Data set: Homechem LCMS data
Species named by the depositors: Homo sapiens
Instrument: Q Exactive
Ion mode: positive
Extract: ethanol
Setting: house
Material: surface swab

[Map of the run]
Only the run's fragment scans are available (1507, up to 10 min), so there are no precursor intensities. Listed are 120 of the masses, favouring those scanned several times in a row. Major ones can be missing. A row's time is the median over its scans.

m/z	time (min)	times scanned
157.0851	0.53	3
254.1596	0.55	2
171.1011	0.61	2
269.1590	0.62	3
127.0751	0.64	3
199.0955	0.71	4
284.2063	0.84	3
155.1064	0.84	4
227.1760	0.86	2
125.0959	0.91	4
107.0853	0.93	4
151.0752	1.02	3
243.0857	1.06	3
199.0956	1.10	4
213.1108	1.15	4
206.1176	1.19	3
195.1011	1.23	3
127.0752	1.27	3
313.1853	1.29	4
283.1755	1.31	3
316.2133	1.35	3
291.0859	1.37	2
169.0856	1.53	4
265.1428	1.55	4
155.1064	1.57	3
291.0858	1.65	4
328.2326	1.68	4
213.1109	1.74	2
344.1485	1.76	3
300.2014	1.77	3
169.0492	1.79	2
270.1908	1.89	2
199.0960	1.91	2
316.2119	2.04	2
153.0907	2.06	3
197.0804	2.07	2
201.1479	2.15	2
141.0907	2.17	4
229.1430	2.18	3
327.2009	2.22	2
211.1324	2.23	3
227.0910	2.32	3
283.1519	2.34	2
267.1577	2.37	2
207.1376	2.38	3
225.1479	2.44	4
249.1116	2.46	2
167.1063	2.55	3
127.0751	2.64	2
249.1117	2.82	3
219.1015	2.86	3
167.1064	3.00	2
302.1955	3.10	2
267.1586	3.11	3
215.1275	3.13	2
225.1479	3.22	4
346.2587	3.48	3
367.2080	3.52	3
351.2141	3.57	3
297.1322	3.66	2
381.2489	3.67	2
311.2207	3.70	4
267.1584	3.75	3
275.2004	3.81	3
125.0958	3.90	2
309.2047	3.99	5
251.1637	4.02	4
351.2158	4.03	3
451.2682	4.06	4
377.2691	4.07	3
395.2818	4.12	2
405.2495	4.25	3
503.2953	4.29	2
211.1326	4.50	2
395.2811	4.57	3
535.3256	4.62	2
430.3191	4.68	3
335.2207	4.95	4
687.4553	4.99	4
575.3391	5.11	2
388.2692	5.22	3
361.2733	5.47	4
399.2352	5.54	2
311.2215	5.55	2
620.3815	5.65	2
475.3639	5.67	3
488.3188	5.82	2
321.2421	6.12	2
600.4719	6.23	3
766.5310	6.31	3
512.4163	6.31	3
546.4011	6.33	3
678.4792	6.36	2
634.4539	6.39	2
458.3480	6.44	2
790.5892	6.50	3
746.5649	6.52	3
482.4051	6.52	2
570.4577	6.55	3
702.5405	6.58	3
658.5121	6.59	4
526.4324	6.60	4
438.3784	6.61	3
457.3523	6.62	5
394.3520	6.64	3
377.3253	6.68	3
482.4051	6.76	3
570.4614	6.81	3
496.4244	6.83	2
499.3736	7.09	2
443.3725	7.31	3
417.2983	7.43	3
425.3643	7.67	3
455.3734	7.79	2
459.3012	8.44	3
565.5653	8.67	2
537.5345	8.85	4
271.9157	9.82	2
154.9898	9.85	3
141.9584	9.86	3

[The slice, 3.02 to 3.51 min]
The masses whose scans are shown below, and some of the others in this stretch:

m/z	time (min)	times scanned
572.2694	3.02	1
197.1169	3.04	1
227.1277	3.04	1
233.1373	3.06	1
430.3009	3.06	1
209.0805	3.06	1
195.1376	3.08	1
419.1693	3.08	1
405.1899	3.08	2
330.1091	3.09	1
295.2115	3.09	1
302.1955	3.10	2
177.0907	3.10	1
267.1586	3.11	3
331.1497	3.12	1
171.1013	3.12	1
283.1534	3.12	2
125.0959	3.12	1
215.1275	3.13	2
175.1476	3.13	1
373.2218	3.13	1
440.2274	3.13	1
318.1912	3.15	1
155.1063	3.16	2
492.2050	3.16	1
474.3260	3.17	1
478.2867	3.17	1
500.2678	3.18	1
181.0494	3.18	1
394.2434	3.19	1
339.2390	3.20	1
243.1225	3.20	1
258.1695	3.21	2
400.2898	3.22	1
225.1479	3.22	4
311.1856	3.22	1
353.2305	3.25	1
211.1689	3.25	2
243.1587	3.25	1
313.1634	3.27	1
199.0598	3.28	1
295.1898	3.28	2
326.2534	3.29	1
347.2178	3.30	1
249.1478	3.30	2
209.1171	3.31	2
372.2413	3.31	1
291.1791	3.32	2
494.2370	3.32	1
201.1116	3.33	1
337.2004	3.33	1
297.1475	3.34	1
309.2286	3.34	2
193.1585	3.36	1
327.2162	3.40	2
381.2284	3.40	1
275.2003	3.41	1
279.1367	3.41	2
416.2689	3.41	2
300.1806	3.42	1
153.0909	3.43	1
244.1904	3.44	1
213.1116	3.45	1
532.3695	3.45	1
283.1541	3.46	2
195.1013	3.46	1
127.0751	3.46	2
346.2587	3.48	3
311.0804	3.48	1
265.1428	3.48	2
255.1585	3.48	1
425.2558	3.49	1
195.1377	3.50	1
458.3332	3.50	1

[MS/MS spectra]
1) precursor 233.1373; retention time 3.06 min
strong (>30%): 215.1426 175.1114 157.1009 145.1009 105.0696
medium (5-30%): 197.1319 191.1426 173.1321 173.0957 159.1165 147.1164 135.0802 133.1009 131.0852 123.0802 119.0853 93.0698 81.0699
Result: Ion formula C11H21O5+; adduct and structure open. This ion alone may not settle the call.

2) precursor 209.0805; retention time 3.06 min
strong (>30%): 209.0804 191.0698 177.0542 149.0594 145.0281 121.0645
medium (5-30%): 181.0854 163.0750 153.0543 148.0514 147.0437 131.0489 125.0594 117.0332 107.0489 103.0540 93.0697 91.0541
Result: Tentatively Sinapaldehyde, COc1cc(C=CC=O)cc(OC)c1O (C11H12O4, [M+H]+).
Assigned peaks:
  209.0804 precursor
  191.0698 C11H11O3+ (H2O lost)
  181.0854 C10H13O3+ (CO lost)
  177.0542 C10H9O3+ (CH4O lost)
  163.0750 C10H11O2+ (CH2O2 lost)
  153.0543 C8H9O3+ (C3H4O lost)
  149.0594 C9H9O2+ (C2H4O2 lost)
  147.0437 C9H7O2+ (C2H6O2 lost)
  145.0281 C9H5O2+
  131.0489 C9H7O+ (C2H6O3 lost)
  125.0594 C7H9O2+ (C4H4O2 lost)
  121.0645 C8H9O+ (C3H4O3 lost)
  117.0332 C8H5O+ (C3H8O3 lost)
  107.0489 C7H7O+
  103.0540 C8H7+
  93.0697 C7H9+
  91.0541 C7H7+
Candidates for C11H12O4 [M+H]+, with the chance of each:
  Sinapaldehyde, COc1cc(C=CC=O)cc(OC)c1O 0.64
  6,8-dimethoxy-2H-chromen-7-ol, COc1cc2c(c(OC)c1O)OCC=C2 0.05
  C=CCC1=CC(=O)C(OC)=C(OC)C1=O (in silico) 0.03
  other 0.28

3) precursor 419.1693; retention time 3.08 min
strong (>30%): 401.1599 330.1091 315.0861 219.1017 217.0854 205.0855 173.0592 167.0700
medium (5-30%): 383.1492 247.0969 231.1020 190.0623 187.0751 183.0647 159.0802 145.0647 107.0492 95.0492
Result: Tentatively syringaresinol, COc1cc(C2OCC3C(c4cc(OC)c(O)c(OC)c4)OCC23)cc(OC)c1O (C22H26O8, [M+H]+).
Assigned peaks:
  401.1599 C22H25O7+ (H2O lost)
  383.1492 C22H23O6+ (2 H2O lost)
  330.1091 C18H18O6+•
  315.0861 C17H15O6+
  247.0969 C14H15O4+
  231.1020 C14H15O3+
  219.1017 C13H15O3+
  217.0854 C13H13O3+
  205.0855 C12H13O3+
  190.0623 C11H10O3+•
  187.0751 C12H11O2+
  183.0647 C9H11O4+
  173.0592 C11H9O2+
  167.0700 C9H11O3+
  159.0802 C11H11O+
  145.0647 C10H9O+
  107.0492 C7H7O+
  95.0492 C6H7O+
Candidates for C22H26O8 [M+H]+, with the chance of each:
  syringaresinol, COc1cc(C2OCC3C(c4cc(OC)c(O)c(OC)c4)OCC23)cc(OC)c1O 0.63
  other 0.37

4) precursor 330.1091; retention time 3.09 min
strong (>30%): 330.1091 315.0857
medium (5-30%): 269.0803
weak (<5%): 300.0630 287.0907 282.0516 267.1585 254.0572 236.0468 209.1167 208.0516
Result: Likely metal adduct ion.

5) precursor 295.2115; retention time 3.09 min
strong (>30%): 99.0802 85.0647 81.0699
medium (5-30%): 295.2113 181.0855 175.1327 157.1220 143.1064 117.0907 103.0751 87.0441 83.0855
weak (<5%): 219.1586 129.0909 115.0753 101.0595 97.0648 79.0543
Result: Ion formula probably C14H31O6+. This scan alone may not settle the call.
Assigned peaks:
  295.2113 precursor
  175.1327 C9H19O3+
  157.1220 C9H17O2+
  143.1064 C8H15O2+
  117.0907 C6H13O2+
  103.0751 C5H11O2+
  101.0595 C5H9O2+
  99.0802 C6H11O+
  87.0441 C4H7O2+
  85.0647 C5H9O+
  83.0855 C6H11+
  81.0699 C6H9+
  79.0543 C6H7+

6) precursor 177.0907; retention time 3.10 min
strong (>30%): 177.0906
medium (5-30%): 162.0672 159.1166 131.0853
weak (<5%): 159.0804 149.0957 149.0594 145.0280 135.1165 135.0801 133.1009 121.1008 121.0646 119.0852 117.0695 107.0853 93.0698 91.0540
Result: Ion formula C11H13O2+; adduct and structure open.
Assigned peaks:
  177.0906 precursor
  162.0672 C10H10O2+•
  159.0804 C11H11O+ (H2O lost)
  149.0957 C10H13O+ (CO lost)
  149.0594 C9H9O2+ (C2H4 lost)
  135.0801 C9H11O+ (C2H2O lost)
  133.1009 C10H13+ (CO2 lost)
  131.0853 C10H11+ (CH2O2 lost)
  121.1008 C9H13+ (C2O2 lost)
  121.0646 C8H9O+ (C3H4O lost)
  119.0852 C9H11+ (C2H2O2 lost)
  117.0695 C9H9+ (C2H4O2 lost)
  107.0853 C8H11+ (C3H2O2 lost)
  93.0698 C7H9+ (C4H4O2 lost)
  91.0540 C7H7+ (C4H6O2 lost)

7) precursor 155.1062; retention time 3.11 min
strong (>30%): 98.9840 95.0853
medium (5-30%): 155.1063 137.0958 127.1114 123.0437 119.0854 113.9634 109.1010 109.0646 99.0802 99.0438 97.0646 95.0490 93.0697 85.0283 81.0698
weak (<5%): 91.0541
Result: C9H15O2+; most likely C9H14O2 as [M+H]+. No structure assigned.
Assigned peaks:
  155.1063 precursor
  137.0958 C9H13O+ (H2O lost)
  127.1114 C8H15O+ (CO lost)
  119.0854 C9H11+ (2 H2O lost)
  109.1010 C8H13+ (CH2O2 lost)
  109.0646 C7H9O+ (C2H6O lost)
  99.0802 C6H11O+ (C3H4O lost)
  99.0438 C5H7O2+ (C4H8 lost)
  97.0646 C6H9O+ (C3H6O lost)
  95.0853 C7H11+ (C2H4O2 lost)
  95.0490 C6H7O+ (C3H8O lost)
  93.0697 C7H9+ (C2H6O2 lost)
  91.0541 C7H7+
  85.0283 C4H5O2+ (C5H10 lost)
  81.0698 C6H9+ (C3H6O2 lost)

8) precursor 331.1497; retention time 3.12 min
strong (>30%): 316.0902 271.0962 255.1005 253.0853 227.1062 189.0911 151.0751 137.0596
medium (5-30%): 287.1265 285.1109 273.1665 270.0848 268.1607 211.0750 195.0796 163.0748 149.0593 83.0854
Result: Small ions: 83.0854 C6H11+.

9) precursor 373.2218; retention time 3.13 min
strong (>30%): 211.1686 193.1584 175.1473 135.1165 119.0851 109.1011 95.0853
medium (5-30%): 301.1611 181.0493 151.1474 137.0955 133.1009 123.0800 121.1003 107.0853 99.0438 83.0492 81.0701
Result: C19H33O7+; most likely C19H32O7 as [M+H]+. No structure assigned.
Assigned peaks:
  211.1686 C13H23O2+
  193.1584 C13H21O+
  181.0493 C9H9O4+
  175.1473 C13H19+
  151.1474 C11H19+
  137.0955 C9H13O+
  135.1165 C10H15+
  133.1009 C10H13+
  123.0800 C8H11O+
  121.1003 C9H13+
  119.0851 C9H11+
  109.1011 C8H13+
  107.0853 C8H11+
  99.0438 C5H7O2+
  95.0853 C7H11+
  83.0492 C5H7O+
  81.0701 C6H9+
Candidates for C19H32O7 [M+H]+, with the chance of each:
  CC1=CC(=O)CC(C)(C)C1CCC(C)OC1OC(CO)C(O)C(O)C1O 0.12
  other 0.88

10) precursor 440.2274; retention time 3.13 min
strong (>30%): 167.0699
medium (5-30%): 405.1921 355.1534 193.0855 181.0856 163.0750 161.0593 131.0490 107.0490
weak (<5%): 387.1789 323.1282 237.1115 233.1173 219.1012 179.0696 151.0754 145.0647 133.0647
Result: Tentatively 5,5'-Dimethoxysecoisolariciresinol, COc1cc(CC(CO)C(CO)Cc2cc(OC)c(O)c(OC)c2)cc(OC)c1O (C22H30O8, [M+NH4]+). Likely class: Dibenzylbutane lignans.
Assigned peaks:
  387.1789 C22H27O6+ (2 H2O + NH3 lost)
  355.1534 C21H23O5+
  193.0855 C11H13O3+
  181.0856 C10H13O3+
  167.0699 C9H11O3+
  163.0750 C10H11O2+
  161.0593 C10H9O2+
  131.0490 C9H7O+
  107.0490 C7H7O+
Candidates for C22H30O8 [M+NH4]+, with the chance of each:
  5,5'-Dimethoxysecoisolariciresinol, COc1cc(CC(CO)C(CO)Cc2cc(OC)c(O)c(OC)c2)cc(OC)c1O 0.54
  other 0.46

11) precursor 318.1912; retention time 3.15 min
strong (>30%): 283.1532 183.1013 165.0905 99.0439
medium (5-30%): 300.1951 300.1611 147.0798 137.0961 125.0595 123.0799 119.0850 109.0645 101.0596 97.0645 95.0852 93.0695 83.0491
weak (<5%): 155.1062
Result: Losses from the precursor: H2O + NH3 to 283.1532. Candidate ion formulas, none certain: C15H28NO6+ 0.75. Under C15H28NO6+: fragment formulas: 283.1532 C15H23O5+, 183.1013 C10H15O3+, 165.0905 C10H13O2+, 155.1062 C9H15O2+, 147.0798 C10H11O+, 137.0961 C9H13O+, 125.0595 C7H9O2+, 123.0799 C8H11O+, 119.0850 C9H11+, 109.0645 C7H9O+, 101.0596 C5H9O2+, 99.0439 C5H7O2+, 97.0645 C6H9O+, 95.0852 C7H11+, 93.0695 C7H9+, 83.0491 C5H7O+.

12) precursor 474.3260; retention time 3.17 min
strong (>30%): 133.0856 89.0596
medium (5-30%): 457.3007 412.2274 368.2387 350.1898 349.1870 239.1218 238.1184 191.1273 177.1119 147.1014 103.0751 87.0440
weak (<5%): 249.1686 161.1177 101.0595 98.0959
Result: C21H48NO10+; most likely C21H44O10 as [M+NH4]+. No structure assigned. Likely class: Organooxygen compounds. This scan alone may not settle the call.
Assigned peaks:
  457.3007 C21H45O10+ (NH3 lost)
  191.1273 C9H19O4+
  177.1119 C8H17O4+
  147.1014 C7H15O3+
  133.0856 C6H13O3+
  103.0751 C5H11O2+
  101.0595 C5H9O2+
  89.0596 C4H9O2+
  87.0440 C4H7O2+
Candidates for C21H44O10 [M+NH4]+, with the chance of each:
  CCCOCCOCCOCCOCCOCCOCCOCCOCCOCCO 0.08
  CC(O)COC(C)COC(C)COCCOCCOCCOCCOCCOCCO (in silico) 0.07
  CC(CO)OCC(C)OCC(C)OCCOCCOCCOCCOCCOCCO (in silico) 0.05
  CC(C)OCCOCCOCCOCCOCCOCCOCCOCCOCCO 0.03
  other 0.77

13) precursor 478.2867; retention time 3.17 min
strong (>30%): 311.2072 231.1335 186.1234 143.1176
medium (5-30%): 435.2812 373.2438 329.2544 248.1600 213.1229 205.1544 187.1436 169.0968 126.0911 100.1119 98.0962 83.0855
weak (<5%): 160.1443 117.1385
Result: Ion formula probably C20H40N5O8+.
Assigned peaks:
  435.2812 C19H39N4O7+ (HNCO lost)
  373.2438 C17H33N4O5+
  329.2544 C16H33N4O3+
  248.1600 C10H22N3O4+
  231.1335 C10H19N2O4+
  213.1229 C10H17N2O3+
  205.1544 C9H21N2O3+
  187.1436 C9H19N2O2+
  186.1234 C8H16N3O2+
  169.0968 C8H13N2O2+
  143.1176 C7H15N2O+
  126.0911 C7H12NO+
  117.1385 C6H17N2+
  100.1119 C6H14N+
  98.0962 C6H12N+
  83.0855 C6H11+

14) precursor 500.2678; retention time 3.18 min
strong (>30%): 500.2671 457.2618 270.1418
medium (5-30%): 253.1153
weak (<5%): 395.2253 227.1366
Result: Ion formula probably C20H39N5NaO8+.
Assigned peaks:
  500.2671 precursor
  457.2618 C19H38N4NaO7+ (HNCO lost)
  270.1418 C10H21N3NaO4+
  253.1153 C10H18N2NaO4+
  227.1366 C9H20N2NaO3+

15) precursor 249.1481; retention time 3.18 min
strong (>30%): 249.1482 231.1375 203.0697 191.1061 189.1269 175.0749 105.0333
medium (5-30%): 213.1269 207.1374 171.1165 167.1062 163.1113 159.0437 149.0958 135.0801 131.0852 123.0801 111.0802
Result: Ion formula C15H21O3+; adduct and structure open.
Assigned peaks:
  249.1482 precursor
  231.1375 C15H19O2+ (H2O lost)
  213.1269 C15H17O+ (2 H2O lost)
  207.1374 C13H19O2+ (C2H2O lost)
  191.1061 C12H15O2+ (C3H6O lost)
  189.1269 C13H17O+ (C2H4O2 lost)
  175.0749 C11H11O2+ (C4H10O lost)
  171.1165 C13H15+ (C2H6O3 lost)
  167.1062 C10H15O2+ (C5H6O lost)
  163.1113 C11H15O+ (C4H6O2 lost)
  149.0958 C10H13O+
  135.0801 C9H11O+
  131.0852 C10H11+
  123.0801 C8H11O+
  111.0802 C7H11O+
  105.0333 C7H5O+

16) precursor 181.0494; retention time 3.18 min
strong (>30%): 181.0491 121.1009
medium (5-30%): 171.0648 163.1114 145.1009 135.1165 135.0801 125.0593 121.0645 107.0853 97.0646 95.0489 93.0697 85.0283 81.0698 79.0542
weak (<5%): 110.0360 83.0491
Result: Ion formula C9H9O4+; adduct and structure open.

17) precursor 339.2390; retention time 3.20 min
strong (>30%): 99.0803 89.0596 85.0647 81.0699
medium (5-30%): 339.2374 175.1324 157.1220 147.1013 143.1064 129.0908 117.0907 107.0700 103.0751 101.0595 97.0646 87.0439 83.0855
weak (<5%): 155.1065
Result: Small ions: 147.1013 C7H15O3+, 129.0908 C7H13O2+, 117.0907 C6H13O2+, 107.0700 C4H11O3+, 103.0751 C5H11O2+, 101.0595 C5H9O2+, 99.0803 C6H11O+, 97.0646 C6H9O+, 89.0596 C4H9O2+, 87.0439 C4H7O2+, 85.0647 C5H9O+, 83.0855 C6H11+, 81.0699 C6H9+. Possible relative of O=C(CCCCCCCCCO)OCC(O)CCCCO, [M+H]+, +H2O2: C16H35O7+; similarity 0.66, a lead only.

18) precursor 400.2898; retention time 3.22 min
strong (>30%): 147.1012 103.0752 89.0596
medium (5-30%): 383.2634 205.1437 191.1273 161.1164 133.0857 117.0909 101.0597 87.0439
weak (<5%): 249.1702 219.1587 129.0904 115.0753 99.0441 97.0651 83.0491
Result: C18H42NO8+; most likely C18H38O8 as [M+NH4]+. No structure assigned. Likely class: Organooxygen compounds.
Assigned peaks:
  383.2634 C18H39O8+ (NH3 lost)
  205.1437 C10H21O4+
  191.1273 C9H19O4+
  161.1164 C8H17O3+
  147.1012 C7H15O3+
  133.0857 C6H13O3+
  117.0909 C6H13O2+
  103.0752 C5H11O2+
  101.0597 C5H9O2+
  89.0596 C4H9O2+
  87.0439 C4H7O2+

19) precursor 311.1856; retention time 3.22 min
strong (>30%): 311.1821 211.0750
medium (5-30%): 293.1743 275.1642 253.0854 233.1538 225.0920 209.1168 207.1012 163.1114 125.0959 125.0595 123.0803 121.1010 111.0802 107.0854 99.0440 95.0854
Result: Reads as calcium adduct ion (CaC11H31N2O5+).

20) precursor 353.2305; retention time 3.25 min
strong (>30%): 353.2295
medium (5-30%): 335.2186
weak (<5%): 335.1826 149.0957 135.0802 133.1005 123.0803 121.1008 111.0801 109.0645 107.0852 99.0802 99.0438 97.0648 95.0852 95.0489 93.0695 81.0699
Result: Ion formula probably C18H34NaO5+. This scan alone may not settle the call.
Assigned peaks:
  353.2295 precursor
  335.2186 C18H32NaO4+ (H2O lost)
  149.0957 C10H13O+
  135.0802 C9H11O+
  133.1005 C10H13+
  123.0803 C8H11O+
  121.1008 C9H13+
  111.0801 C7H11O+
  109.0645 C7H9O+
  107.0852 C8H11+
  99.0802 C6H11O+
  99.0438 C5H7O2+
  97.0648 C6H9O+
  95.0852 C7H11+
  95.0489 C6H7O+
  93.0695 C7H9+
  81.0699 C6H9+

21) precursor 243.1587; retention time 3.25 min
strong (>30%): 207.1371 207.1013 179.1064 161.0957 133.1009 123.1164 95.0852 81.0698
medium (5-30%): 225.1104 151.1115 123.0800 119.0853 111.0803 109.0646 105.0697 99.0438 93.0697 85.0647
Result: Ion formula probably C13H23O4+.
Assigned peaks:
  207.1371 C13H19O2+ (2 H2O lost)
  179.1064 C11H15O2+
  161.0957 C11H13O+
  151.1115 C10H15O+ (C3H8O3 lost)
  133.1009 C10H13+
  123.1164 C9H15+
  123.0800 C8H11O+
  119.0853 C9H11+
  111.0803 C7H11O+
  109.0646 C7H9O+
  105.0697 C8H9+
  99.0438 C5H7O2+
  95.0852 C7H11+
  93.0697 C7H9+
  85.0647 C5H9O+
  81.0698 C6H9+
Candidates for C13H22O4 [M+H]+, with the chance of each:
  COC1(OC)CCC2(C)C(O)CCC(=O)C2C1 0.15
  other 0.85

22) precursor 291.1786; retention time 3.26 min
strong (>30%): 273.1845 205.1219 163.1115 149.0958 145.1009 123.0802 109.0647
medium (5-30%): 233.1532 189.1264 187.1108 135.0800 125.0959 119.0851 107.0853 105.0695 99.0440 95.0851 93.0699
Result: C14H27O6+; most likely C14H26O6 as [M+H]+. No structure assigned. This scan alone may not settle the call.
Assigned peaks:
  205.1219 C13H17O2+
  189.1264 C13H17O+
  187.1108 C13H15O+
  163.1115 C11H15O+
  149.0958 C10H13O+
  145.1009 C11H13+
  135.0800 C9H11O+
  125.0959 C8H13O+
  123.0802 C8H11O+
  119.0851 C9H11+
  109.0647 C7H9O+
  107.0853 C8H11+
  105.0695 C8H9+
  99.0440 C5H7O2+
  95.0851 C7H11+
  93.0699 C7H9+

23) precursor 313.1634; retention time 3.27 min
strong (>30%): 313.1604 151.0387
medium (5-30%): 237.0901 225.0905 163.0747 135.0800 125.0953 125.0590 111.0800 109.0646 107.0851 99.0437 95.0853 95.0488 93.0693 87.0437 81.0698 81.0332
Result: Candidate ion formulas, none certain: C16H25O6+ 0.75. Under C16H25O6+: fragments: 225.0905 C15H13O2+, 163.0747 C10H11O2+, 151.0387 C8H7O3+, 135.0800 C9H11O+, 125.0953 C8H13O+, 125.0590 C7H9O2+, 111.0800 C7H11O+, 109.0646 C7H9O+, 107.0851 C8H11+, 99.0437 C5H7O2+, 95.0853 C7H11+, 95.0488 C6H7O+, 93.0693 C7H9+, 87.0437 C4H7O2+, 81.0698 C6H9+, 81.0332 C5H5O+.

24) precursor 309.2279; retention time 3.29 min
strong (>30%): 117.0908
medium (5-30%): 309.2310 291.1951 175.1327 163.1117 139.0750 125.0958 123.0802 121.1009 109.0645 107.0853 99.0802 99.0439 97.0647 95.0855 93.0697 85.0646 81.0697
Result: C15H33O6+; most likely C15H32O6 as [M+H]+. No structure assigned. This scan alone may not settle the call.
Assigned peaks:
  175.1327 C9H19O3+
  163.1117 C11H15O+
  139.0750 C8H11O2+
  125.0958 C8H13O+
  123.0802 C8H11O+
  121.1009 C9H13+
  117.0908 C6H13O2+
  109.0645 C7H9O+
  107.0853 C8H11+
  99.0802 C6H11O+
  99.0439 C5H7O2+
  97.0647 C6H9O+
  95.0855 C7H11+
  93.0697 C7H9+
  85.0646 C5H9O+
  81.0697 C6H9+

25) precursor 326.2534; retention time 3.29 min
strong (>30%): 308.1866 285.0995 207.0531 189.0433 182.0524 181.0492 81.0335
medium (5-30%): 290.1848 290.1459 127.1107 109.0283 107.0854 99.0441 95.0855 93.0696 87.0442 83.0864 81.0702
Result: Ion formula probably C15H36NO6+. This ion alone may not settle the call.

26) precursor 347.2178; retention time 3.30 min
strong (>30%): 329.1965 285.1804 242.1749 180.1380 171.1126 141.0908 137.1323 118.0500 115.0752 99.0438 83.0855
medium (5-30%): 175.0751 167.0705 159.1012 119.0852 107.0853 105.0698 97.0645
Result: Ion formula probably C16H31N2O6+.
Assigned peaks:
  285.1804 C14H25N2O4+ (C2H6O2 lost)
  242.1749 C13H24NO3+
  180.1380 C11H18NO+
  175.0751 C11H11O2+
  171.1126 C8H15N2O2+
  167.0705 C9H11O3+
  159.1012 C8H15O3+
  141.0908 C8H13O2+
  137.1323 C10H17+
  119.0852 C9H11+
  118.0500 C4H8NO3+
  115.0752 C6H11O2+
  107.0853 C8H11+
  105.0698 C8H9+
  99.0438 C5H7O2+
  97.0645 C6H9O+
  83.0855 C6H11+
Candidates for C16H30N2O6 [M+H]+, with the chance of each:
  CC1(C)CC(NC(=O)OCCO)CC(C)(CNC(=O)OCCO)C1 0.43
  other 0.57

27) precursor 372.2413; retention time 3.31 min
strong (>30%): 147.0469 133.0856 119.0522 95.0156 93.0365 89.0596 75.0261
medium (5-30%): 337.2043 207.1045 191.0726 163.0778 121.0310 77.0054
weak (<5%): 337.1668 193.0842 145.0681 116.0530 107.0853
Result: Losses from the precursor: H2O + NH3 to 337.2043. Small ions: 133.0856 C6H13O3+, 89.0596 C4H9O2+.

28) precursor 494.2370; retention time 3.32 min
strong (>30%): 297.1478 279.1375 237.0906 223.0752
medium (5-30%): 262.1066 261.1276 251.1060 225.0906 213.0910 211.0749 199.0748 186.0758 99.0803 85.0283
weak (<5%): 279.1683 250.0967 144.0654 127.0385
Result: Ion formula C25H36NO9+; adduct and structure open.
Assigned peaks:
  297.1478 C19H21O3+
  262.1066 C14H16NO4+
  261.1276 C19H17O+
  251.1060 C17H15O2+
  237.0906 C16H13O2+
  225.0906 C15H13O2+
  223.0752 C15H11O2+
  213.0910 C14H13O2+
  211.0749 C14H11O2+
  199.0748 C13H11O2+
  186.0758 C8H12NO4+
  99.0803 C6H11O+
  85.0283 C4H5O2+

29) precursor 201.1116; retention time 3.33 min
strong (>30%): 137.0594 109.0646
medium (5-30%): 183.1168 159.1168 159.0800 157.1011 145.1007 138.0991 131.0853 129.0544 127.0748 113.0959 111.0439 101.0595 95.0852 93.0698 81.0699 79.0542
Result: C10H17O4+; most likely C10H16O4 as [M+H]+. No structure assigned.
Assigned peaks:
  137.0594 C8H9O2+
  129.0544 C6H9O3+ (C4H8O lost)
  127.0748 C7H11O2+ (C3H6O2 lost)
  113.0959 C7H13O+ (C3H4O3 lost)
  111.0439 C6H7O2+ (C4H10O2 lost)
  109.0646 C7H9O+ (C3H8O3 lost)
  101.0595 C5H9O2+
  95.0852 C7H11+
  93.0698 C7H9+
  81.0699 C6H9+
  79.0542 C6H7+

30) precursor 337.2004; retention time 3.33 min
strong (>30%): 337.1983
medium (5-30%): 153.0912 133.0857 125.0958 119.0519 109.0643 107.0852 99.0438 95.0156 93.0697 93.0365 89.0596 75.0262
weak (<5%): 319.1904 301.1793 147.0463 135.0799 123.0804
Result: Ion formula probably C19H29O5+. This spectrum alone may not be enough to confirm it.
Assigned peaks:
  337.1983 precursor
  319.1904 C19H27O4+ (H2O lost)
  301.1793 C19H25O3+ (2 H2O lost)
  153.0912 C9H13O2+
  135.0799 C9H11O+
  125.0958 C8H13O+
  123.0804 C8H11O+
  109.0643 C7H9O+
  107.0852 C8H11+
  99.0438 C5H7O2+
  93.0697 C7H9+

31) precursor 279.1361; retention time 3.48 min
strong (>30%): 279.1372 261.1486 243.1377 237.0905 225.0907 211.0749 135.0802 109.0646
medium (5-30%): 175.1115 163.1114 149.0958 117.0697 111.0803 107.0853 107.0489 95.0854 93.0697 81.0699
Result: Ion formula C19H19O2+; adduct and structure open.
Assigned peaks:
  279.1372 precursor
  237.0905 C16H13O2+ (C3H6 lost)
  225.0907 C15H13O2+ (C4H6 lost)
  211.0749 C14H11O2+ (C5H8 lost)
  175.1115 C12H15O+
  163.1114 C11H15O+
  149.0958 C10H13O+
  135.0802 C9H11O+
  117.0697 C9H9+
  111.0803 C7H11O+
  109.0646 C7H9O+
  107.0853 C8H11+
  107.0489 C7H7O+
  95.0854 C7H11+
  93.0697 C7H9+
  81.0699 C6H9+
Candidates for C19H18O2 [M+H]+, with the chance of each:
  Oc1ccc2cc1-c1cc(ccc1O)CCC=CC=CC2 0.15
  Oc1ccc2cc1Oc1ccc(cc1)CCC=CC=CC2 0.04
  other 0.81

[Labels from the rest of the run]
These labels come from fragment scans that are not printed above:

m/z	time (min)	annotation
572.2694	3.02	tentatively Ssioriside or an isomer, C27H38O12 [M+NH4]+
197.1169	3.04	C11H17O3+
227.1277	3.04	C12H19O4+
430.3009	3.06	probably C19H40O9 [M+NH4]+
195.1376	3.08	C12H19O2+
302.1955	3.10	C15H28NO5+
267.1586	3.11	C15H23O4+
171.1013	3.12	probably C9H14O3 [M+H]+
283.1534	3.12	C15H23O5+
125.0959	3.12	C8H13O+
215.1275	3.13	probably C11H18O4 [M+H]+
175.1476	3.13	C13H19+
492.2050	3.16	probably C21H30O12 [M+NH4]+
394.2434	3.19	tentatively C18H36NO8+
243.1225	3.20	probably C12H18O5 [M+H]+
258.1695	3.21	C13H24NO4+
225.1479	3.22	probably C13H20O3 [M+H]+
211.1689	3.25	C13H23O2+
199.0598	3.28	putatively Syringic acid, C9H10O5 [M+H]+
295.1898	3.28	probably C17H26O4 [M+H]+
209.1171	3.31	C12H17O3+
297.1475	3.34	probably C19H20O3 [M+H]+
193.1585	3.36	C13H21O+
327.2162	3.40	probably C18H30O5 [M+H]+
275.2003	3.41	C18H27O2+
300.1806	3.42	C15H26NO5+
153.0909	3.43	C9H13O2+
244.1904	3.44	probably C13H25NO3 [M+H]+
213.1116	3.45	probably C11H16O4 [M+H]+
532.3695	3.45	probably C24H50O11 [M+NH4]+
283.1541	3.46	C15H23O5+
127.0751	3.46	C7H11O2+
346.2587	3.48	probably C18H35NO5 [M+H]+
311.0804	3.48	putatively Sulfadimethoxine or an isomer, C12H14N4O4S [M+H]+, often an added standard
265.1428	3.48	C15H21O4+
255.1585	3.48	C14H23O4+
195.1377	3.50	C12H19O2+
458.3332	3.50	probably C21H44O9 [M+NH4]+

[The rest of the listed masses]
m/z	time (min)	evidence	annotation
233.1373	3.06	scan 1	probably C11H21O5+
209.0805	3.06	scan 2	tentatively Sinapaldehyde, C11H12O4 [M+H]+
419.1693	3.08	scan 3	tentatively syringaresinol, C22H26O8 [M+H]+
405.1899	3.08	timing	probably [M+H-H2O]+ of the molecule that gives 440.2274 (tentatively 5,5'-Dimethoxysecoisolariciresinol)
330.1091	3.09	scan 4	probably a metal adduct ion
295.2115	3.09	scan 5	tentatively C14H31O6+
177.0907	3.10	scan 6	C11H13O2+
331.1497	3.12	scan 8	unknown
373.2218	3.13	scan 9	probably C19H32O7 [M+H]+
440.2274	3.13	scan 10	tentatively 5,5'-Dimethoxysecoisolariciresinol, C22H30O8 [M+NH4]+
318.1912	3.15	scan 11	unknown
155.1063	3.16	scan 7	probably C9H14O2 [M+H]+
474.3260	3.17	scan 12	probably C21H44O10 [M+NH4]+
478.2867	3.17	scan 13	tentatively C20H40N5O8+
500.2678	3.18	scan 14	tentatively C20H39N5NaO8+
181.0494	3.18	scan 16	probably C9H9O4+
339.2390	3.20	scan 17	unknown
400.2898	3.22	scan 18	probably C18H38O8 [M+NH4]+
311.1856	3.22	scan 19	probably a calcium adduct ion
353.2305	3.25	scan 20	tentatively C18H34NaO5+
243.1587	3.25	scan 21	tentatively C13H23O4+
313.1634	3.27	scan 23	unknown
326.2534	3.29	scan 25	tentatively C15H36NO6+
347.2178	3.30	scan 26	tentatively C16H31N2O6+
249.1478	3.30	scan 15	C15H21O3+
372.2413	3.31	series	likely a PEG-type polymer or detergent, one of a series 44.026 Da apart in neutral mass
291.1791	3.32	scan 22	probably C14H26O6 [M+H]+
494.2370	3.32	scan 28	C25H36NO9+
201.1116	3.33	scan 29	probably C10H16O4 [M+H]+
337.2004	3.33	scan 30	tentatively C19H29O5+
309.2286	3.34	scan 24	probably C15H32O6 [M+H]+
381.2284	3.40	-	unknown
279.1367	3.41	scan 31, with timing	probably [M+H-H2O]+ of the molecule that gives 297.1475 (C19H20O3)
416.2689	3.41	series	likely a PEG-type polymer or detergent, one of a series 44.026 Da apart in neutral mass
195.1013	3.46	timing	probably [M+H-H2O]+ of the molecule that gives 213.1116 (C11H16O4)
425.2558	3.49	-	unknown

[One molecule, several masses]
- At 3.13 min, 2 masses probably come from one molecule, tentatively 5,5'-Dimethoxysecoisolariciresinol (C22H30O8): 440.2274 [M+NH4]+ and 405.1899 [M+H-H2O]+.
- At 3.34 min, 2 masses probably come from one molecule, C19H20O3: 297.1475 [M+H]+ and 279.1367 [M+H-H2O]+.
- At 3.45 min, 2 masses probably come from one molecule, C11H16O4: 213.1116 [M+H]+ and 195.1013 [M+H-H2O]+.